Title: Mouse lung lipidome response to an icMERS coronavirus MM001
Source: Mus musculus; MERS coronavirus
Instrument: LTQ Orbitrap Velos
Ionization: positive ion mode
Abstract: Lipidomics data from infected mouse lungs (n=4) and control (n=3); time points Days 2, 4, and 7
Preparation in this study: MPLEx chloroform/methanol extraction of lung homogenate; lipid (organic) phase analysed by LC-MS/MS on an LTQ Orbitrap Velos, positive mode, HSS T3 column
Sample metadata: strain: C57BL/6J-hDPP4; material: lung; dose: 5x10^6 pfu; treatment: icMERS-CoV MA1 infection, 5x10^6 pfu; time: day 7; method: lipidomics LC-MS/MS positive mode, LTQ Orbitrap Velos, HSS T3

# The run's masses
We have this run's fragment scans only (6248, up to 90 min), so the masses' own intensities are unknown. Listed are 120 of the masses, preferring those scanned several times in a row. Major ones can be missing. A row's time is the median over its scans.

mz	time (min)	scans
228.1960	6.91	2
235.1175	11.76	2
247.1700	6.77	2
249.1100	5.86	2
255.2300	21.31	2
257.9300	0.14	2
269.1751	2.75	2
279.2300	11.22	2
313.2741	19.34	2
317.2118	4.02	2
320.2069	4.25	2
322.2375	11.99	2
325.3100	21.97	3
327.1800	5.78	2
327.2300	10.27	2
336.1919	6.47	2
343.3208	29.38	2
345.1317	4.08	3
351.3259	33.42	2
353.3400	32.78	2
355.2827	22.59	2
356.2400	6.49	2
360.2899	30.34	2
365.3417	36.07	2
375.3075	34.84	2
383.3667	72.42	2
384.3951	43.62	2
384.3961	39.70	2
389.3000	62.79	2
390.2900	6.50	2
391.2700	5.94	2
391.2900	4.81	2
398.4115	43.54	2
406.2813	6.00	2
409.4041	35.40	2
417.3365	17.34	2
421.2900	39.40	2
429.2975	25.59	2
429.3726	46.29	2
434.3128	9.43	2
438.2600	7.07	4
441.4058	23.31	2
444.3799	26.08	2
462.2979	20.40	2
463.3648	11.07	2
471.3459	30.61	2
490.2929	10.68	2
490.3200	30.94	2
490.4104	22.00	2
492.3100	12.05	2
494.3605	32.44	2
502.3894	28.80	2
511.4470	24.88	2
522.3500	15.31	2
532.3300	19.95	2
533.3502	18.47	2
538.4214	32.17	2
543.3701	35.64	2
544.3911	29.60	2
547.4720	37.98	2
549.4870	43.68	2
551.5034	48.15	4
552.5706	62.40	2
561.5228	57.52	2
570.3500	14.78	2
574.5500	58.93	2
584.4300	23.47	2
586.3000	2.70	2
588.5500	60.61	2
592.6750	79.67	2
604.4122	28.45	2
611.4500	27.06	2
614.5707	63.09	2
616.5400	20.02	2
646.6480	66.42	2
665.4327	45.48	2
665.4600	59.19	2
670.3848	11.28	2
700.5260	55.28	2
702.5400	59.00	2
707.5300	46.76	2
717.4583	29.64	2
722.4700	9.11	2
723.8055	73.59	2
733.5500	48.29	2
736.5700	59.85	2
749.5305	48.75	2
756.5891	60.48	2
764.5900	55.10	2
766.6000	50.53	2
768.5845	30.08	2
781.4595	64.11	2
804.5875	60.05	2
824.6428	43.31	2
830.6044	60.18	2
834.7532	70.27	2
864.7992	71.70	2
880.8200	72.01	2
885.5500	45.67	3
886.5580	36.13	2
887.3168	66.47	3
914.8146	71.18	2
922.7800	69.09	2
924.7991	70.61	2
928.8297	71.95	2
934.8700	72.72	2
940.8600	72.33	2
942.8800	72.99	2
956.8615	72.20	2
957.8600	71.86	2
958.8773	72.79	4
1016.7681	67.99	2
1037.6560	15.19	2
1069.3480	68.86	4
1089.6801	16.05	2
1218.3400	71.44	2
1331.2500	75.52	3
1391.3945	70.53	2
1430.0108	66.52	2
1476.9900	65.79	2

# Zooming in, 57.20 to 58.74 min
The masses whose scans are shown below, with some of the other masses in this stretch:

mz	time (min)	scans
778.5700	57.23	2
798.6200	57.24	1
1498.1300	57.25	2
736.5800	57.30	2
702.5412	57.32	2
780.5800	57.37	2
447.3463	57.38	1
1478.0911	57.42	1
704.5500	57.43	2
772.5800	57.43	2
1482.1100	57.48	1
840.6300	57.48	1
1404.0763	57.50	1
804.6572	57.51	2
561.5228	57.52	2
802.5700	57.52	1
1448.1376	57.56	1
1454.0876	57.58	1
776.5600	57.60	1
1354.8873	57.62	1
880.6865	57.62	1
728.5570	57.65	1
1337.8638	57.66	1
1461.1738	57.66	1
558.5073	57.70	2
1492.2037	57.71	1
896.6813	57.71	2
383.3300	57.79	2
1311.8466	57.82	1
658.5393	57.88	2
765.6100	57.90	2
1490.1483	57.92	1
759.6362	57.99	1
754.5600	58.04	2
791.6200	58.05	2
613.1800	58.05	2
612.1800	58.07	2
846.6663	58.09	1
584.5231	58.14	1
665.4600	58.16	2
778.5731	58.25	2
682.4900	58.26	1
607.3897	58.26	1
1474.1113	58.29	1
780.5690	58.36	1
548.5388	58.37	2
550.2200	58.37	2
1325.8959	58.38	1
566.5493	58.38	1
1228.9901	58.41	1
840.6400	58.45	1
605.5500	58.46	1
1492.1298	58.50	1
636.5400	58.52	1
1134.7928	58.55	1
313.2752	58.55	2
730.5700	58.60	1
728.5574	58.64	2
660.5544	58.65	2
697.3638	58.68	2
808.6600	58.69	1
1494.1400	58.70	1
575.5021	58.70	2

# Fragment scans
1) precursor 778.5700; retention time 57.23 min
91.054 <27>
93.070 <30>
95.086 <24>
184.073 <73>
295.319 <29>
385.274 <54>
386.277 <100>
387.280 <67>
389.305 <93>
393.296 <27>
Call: Precursor ion composition C45H81NO7P+; no structure assigned.
Peak formulas, by exact mass: m/z 91.054 C7H7+ | m/z 93.070 C7H9+ | m/z 95.086 C7H11+ | m/z 184.073 C5H15NO4P+ | m/z 389.305 C25H41O3+

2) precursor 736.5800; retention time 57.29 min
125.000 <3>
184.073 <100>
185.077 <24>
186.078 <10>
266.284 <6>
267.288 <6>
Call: A weak lead: PC O-32:0;O, C40H82NO8P, [M+H]+.
Peak formulas, by exact mass: m/z 184.073 C5H15NO4P+ | m/z 266.284 C18H36N+

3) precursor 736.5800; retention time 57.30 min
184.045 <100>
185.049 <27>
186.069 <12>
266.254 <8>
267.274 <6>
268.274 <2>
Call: Best ion formula, uncertain: C40H83NO8P+. A better scan would help confirm this.

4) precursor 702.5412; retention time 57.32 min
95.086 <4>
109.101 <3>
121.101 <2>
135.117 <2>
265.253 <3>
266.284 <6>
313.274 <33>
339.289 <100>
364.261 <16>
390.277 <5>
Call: Ion formula C39H77NO7P+; adduct and structure open. Class: Glycerophospholipids.
Peak formulas, by exact mass: m/z 266.284 C18H36N+ | m/z 313.274 C19H37O3+ | m/z 339.289 C21H39O3+ | m/z 390.277 C20H41NO4P+

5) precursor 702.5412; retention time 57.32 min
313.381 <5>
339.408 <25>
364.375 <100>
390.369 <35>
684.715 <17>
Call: Ion formula C39H77NO7P+; adduct and structure open. A better scan would help confirm this. Much of the strong signal is not assigned to this ion.

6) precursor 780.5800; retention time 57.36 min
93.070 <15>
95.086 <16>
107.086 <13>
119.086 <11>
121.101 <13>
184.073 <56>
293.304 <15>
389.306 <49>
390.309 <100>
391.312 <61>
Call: By mass alone: 121.101 C9H13+, 119.086 C9H11+, 107.086 C8H11+, 95.086 C7H11+, 93.070 C7H9+.

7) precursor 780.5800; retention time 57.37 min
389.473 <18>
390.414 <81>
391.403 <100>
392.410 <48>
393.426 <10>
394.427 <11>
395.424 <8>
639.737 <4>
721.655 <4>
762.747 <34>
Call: Best ion formula, uncertain: C45H81NO7P+. The selected precursor is its M+2 isotope peak.

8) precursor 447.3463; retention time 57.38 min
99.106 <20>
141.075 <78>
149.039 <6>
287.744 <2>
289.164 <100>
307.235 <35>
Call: Best ion formula, uncertain: C28H47O4+. Much of the strong signal is not assigned to this ion.

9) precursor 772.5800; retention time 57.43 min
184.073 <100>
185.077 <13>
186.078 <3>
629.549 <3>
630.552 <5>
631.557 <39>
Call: Ion formula C43H83NO8P+; adduct and structure open. Class: Glycerophospholipids.
Peak formulas, by exact mass: m/z 184.073 C5H15NO4P+

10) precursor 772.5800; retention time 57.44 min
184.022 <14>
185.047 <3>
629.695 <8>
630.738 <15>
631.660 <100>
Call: Ion formula C43H83NO8P+; adduct and structure open. A better scan would help confirm this. Much of the strong signal is not assigned to this ion.

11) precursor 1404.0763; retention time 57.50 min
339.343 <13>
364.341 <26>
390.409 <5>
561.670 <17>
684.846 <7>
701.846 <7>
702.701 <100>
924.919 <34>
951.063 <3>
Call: Best ion formula, uncertain: C78H153N2O14P2+. Another ion of the same compound would help confirm this. Much of the strong signal is not assigned to this ion.

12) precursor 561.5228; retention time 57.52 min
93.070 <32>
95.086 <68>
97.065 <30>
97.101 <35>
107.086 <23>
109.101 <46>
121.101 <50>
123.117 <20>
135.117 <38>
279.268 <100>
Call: Likely formula C37H68O3 ([M+H]+, ion C37H69O3+).
Peak formulas, by exact mass: m/z 93.070 C7H9+ | m/z 95.086 C7H11+ | m/z 97.065 C6H9O+ | m/z 97.101 C7H13+ | m/z 107.086 C8H11+ | m/z 109.101 C8H13+ | m/z 121.101 C9H13+ | m/z 123.117 C9H15+ | m/z 135.117 C10H15+ | m/z 279.268 C19H35O+

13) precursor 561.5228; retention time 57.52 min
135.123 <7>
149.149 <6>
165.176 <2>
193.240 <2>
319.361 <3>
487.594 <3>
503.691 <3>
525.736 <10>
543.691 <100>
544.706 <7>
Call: Best ion formula, uncertain: C37H69O3+. A better scan would help confirm this. Much of the strong signal is not assigned to this ion.

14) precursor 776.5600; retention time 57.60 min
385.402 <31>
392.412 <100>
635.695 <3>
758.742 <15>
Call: Best ion formula, uncertain: C45H79NO7P+. Another ion of the same compound would help confirm this. Much of the strong signal is not assigned to this ion.

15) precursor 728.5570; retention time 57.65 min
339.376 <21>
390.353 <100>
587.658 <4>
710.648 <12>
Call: Likely formula C41H78NO7P ([M+H]+, ion C41H79NO7P+). Class: Glycerophospholipids. A better scan would help confirm this.

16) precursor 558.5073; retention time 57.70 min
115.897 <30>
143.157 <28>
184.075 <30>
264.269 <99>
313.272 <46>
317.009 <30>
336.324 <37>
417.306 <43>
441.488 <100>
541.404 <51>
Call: Best ion formula, uncertain: C33H68NO5+.

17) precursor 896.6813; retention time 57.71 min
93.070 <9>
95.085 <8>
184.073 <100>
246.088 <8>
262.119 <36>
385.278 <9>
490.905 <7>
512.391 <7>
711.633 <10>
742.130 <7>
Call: By mass alone: 95.085 C7H11+, 93.070 C7H9+.

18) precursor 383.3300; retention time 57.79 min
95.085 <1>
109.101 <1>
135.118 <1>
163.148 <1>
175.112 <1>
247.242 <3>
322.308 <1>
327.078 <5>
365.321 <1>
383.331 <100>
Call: Best ion formula, uncertain: C27H43O+. The call may need more than this one scan.
Peak formulas, by exact mass: m/z 95.085 C7H11+ | m/z 109.101 C8H13+ | m/z 135.118 C10H15+ | m/z 163.148 C12H19+ | m/z 175.112 C12H15O+ | m/z 247.242 C18H31+ | m/z 365.321 C27H41+ loss of H2O | m/z 383.331 precursor

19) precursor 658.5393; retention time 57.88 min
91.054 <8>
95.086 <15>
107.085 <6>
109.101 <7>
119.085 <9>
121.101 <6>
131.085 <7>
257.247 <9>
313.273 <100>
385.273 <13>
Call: Lipid DG 16:0_22:6 (C41H68O5, [M+NH4]+), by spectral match.
Peak formulas, by exact mass: m/z 91.054 C7H7+ | m/z 95.086 C7H11+ | m/z 107.085 C8H11+ | m/z 109.101 C8H13+ | m/z 119.085 C9H11+ | m/z 121.101 C9H13+ | m/z 131.085 C10H11+ | m/z 257.247 C16H33O2+ | m/z 313.273 C19H37O3+ | m/z 385.273 C25H37O3+

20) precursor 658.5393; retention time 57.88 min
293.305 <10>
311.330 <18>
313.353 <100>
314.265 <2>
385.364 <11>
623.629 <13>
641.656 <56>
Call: Ion formula C41H72NO5+; adduct and structure open. A better scan would help confirm this. Much of the strong signal is not assigned to this ion.

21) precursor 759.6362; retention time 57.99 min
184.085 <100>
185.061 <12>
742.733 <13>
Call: Likely the lipid SM 38:1;O2 (C43H87N2O6P, [M+H]+).

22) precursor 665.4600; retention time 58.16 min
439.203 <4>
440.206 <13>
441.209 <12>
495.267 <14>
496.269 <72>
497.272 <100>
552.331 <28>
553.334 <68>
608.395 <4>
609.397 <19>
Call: Best ion formula, uncertain: C42H64O4P+. The selected precursor is its M+2 isotope peak.

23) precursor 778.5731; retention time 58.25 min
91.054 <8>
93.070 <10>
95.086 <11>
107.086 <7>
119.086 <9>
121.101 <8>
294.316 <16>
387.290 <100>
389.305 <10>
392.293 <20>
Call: Ion formula C45H81NO7P+; adduct and structure open. Class: Glycerophospholipids.
Peak formulas, by exact mass: m/z 91.054 C7H7+ | m/z 93.070 C7H9+ | m/z 95.086 C7H11+ | m/z 107.086 C8H11+ | m/z 119.086 C9H11+ | m/z 121.101 C9H13+ | m/z 294.316 C20H40N+ | m/z 387.290 C25H39O3+ | m/z 389.305 C25H41O3+

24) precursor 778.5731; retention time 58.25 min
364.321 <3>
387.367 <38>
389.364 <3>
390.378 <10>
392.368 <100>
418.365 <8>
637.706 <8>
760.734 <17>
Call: Ion formula C45H81NO7P+; adduct and structure open. A better scan would help confirm this.

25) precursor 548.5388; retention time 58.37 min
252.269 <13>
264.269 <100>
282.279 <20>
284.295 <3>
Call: The fragments point to ceramide: Cer 18:1;O2/18:0, C36H71NO3, [M+H-H2O]+. Double-bond positions are not determined.
Peak formulas, by exact mass: m/z 252.269 C17H34N+ | m/z 264.269 C18H34N+ | m/z 282.279 C18H36NO+

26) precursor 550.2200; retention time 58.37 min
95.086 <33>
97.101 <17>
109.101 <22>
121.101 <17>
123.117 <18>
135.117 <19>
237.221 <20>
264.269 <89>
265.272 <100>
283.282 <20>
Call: Likely siloxane background ion. A better scan would help confirm this.

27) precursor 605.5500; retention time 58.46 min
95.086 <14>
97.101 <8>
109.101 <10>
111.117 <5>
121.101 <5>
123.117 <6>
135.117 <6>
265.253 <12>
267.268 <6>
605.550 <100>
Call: Likely formula C39H74O5 ([M+H-H2O]+, ion C39H73O4+). Class: Glycerolipids.
Peak formulas, by exact mass: m/z 95.086 C7H11+ | m/z 97.101 C7H13+ | m/z 109.101 C8H13+ | m/z 111.117 C8H15+ | m/z 121.101 C9H13+ | m/z 123.117 C9H15+ | m/z 135.117 C10H15+ | m/z 265.253 C18H33O+ | m/z 267.268 C18H35O+ | m/z 605.550 precursor

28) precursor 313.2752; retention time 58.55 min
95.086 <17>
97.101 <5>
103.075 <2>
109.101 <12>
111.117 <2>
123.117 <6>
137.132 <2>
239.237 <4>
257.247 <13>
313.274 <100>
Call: Likely the lipid MG 16:0 (C19H38O4, [M+H-H2O]+).
Peak formulas, by exact mass: m/z 95.086 C7H11+ | m/z 97.101 C7H13+ | m/z 103.075 C5H11O2+ | m/z 109.101 C8H13+ | m/z 111.117 C8H15+ | m/z 123.117 C9H15+ | m/z 137.132 C10H17+ | m/z 239.237 C16H31O+ loss of C3H6O2 | m/z 257.247 C16H33O2+ loss of C3H4O | m/z 313.274 precursor

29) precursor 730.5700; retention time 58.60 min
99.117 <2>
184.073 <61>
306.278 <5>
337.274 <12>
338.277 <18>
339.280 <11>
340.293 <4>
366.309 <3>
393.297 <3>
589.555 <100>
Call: Best ion formula, uncertain: C41H81NO7P+. A better scan would help confirm this.
Peak formulas, by exact mass: m/z 184.073 C5H15NO4P+ | m/z 306.278 C20H36NO+ | m/z 337.274 C21H37O3+ | m/z 589.555 C39H73O3+

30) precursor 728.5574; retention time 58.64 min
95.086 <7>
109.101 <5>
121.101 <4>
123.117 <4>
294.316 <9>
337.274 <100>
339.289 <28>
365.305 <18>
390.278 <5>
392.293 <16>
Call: Likely formula C41H78NO7P ([M+H]+, ion C41H79NO7P+).
Peak formulas, by exact mass: m/z 95.086 C7H11+ | m/z 109.101 C8H13+ | m/z 294.316 C20H40N+ | m/z 337.274 C21H37O3+ | m/z 339.289 C21H39O3+ | m/z 365.305 C23H41O3+

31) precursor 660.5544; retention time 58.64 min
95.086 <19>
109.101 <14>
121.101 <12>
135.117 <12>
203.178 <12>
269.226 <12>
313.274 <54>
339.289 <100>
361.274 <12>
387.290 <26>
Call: Level 3: DG 38:5 | C41H70O5 | [M+NH4]+.
Peak formulas, by exact mass: m/z 95.086 C7H11+ | m/z 109.101 C8H13+ | m/z 121.101 C9H13+ | m/z 135.117 C10H15+ | m/z 203.178 C15H23+ | m/z 269.226 C20H29+ | m/z 313.274 C19H37O3+ | m/z 339.289 C21H39O3+ | m/z 361.274 C23H37O3+ | m/z 387.290 C25H39O3+

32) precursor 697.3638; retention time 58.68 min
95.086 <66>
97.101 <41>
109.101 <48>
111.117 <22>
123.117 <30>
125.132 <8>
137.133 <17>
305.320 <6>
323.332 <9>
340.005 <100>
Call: By mass alone: 137.133 C10H17+, 125.132 C9H17+, 123.117 C9H15+, 111.117 C8H15+, 109.101 C8H13+, 97.101 C7H13+, 95.086 C7H11+.

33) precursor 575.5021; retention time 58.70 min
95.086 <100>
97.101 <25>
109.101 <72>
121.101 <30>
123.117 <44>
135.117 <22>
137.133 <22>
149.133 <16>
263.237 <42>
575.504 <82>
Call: Likely formula C37H68O5 ([M+H-H2O]+, ion C37H67O4+). Class: Glycerolipids.
Peak formulas, by exact mass: m/z 95.086 C7H11+ | m/z 97.101 C7H13+ | m/z 109.101 C8H13+ | m/z 121.101 C9H13+ | m/z 123.117 C9H15+ | m/z 135.117 C10H15+ | m/z 137.133 C10H17+ | m/z 149.133 C11H17+ | m/z 263.237 C18H31O+ | m/z 575.504 precursor

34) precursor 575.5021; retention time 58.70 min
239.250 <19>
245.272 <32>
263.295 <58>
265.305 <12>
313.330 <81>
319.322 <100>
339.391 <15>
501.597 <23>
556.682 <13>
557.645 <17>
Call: Ion formula C37H67O4+; adduct and structure open. A better scan would help confirm this.

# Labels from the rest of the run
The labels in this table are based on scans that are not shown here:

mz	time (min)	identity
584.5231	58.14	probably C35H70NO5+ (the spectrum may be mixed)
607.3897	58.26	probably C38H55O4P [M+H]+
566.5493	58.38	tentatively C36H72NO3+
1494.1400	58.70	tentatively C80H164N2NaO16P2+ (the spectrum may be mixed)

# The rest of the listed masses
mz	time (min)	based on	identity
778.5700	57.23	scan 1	C45H81NO7P+
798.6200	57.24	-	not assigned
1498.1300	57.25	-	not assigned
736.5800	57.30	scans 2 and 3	tentatively PC O-32:0;O, C40H82NO8P [M+H]+
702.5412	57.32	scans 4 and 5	C39H77NO7P+
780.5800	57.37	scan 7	perhaps an isotope peak of C45H81NO7P+
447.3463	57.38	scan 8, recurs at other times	tentatively C28H47O4+ (the spectrum may be mixed) (perhaps background, or a peak's tail)
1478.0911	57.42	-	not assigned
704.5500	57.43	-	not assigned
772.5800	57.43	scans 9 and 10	C43H83NO8P+
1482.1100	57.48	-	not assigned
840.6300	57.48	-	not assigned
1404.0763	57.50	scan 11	tentatively C78H153N2O14P2+ (the spectrum may be mixed)
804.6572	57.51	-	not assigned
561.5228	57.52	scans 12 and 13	probably C37H68O3 [M+H]+
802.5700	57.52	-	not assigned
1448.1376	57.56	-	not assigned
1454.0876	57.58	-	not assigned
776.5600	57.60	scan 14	tentatively C45H79NO7P+ (the spectrum may be mixed)
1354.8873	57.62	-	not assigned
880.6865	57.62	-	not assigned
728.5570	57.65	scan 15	probably C41H78NO7P [M+H]+
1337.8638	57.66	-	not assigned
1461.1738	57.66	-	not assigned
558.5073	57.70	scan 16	tentatively C33H68NO5+
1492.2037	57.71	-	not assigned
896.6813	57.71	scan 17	not assigned
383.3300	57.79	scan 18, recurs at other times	tentatively C27H43O+ (perhaps background, or a peak's tail)
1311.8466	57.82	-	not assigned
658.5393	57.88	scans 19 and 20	putatively DG 16:0_22:6, C41H68O5 [M+NH4]+
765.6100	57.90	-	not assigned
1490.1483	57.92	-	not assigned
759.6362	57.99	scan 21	likely SM 38:1;O2, C43H87N2O6P [M+H]+
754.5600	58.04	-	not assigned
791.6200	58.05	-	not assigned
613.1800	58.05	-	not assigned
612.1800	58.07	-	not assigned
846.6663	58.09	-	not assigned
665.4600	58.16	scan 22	perhaps an isotope peak of C42H64O4P+
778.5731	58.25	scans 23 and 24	C45H81NO7P+
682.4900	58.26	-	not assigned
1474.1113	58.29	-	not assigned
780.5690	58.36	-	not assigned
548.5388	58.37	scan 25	Cer 18:1;O2/18:0, C36H71NO3 [M+H-H2O]+
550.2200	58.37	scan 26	probably a siloxane background ion
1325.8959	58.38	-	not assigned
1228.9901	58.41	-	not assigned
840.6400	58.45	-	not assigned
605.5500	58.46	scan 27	probably C39H74O5 [M+H-H2O]+
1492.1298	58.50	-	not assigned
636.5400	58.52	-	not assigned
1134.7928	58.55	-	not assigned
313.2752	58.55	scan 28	likely MG 16:0, C19H38O4 [M+H-H2O]+
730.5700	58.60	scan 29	tentatively C41H81NO7P+
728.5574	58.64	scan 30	probably C41H78NO7P [M+H]+
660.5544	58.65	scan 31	DG 38:5, C41H70O5 [M+NH4]+
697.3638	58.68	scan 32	not assigned
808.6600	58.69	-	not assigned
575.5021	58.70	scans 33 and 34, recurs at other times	probably C37H68O5 [M+H-H2O]+ (perhaps background, or a peak's tail)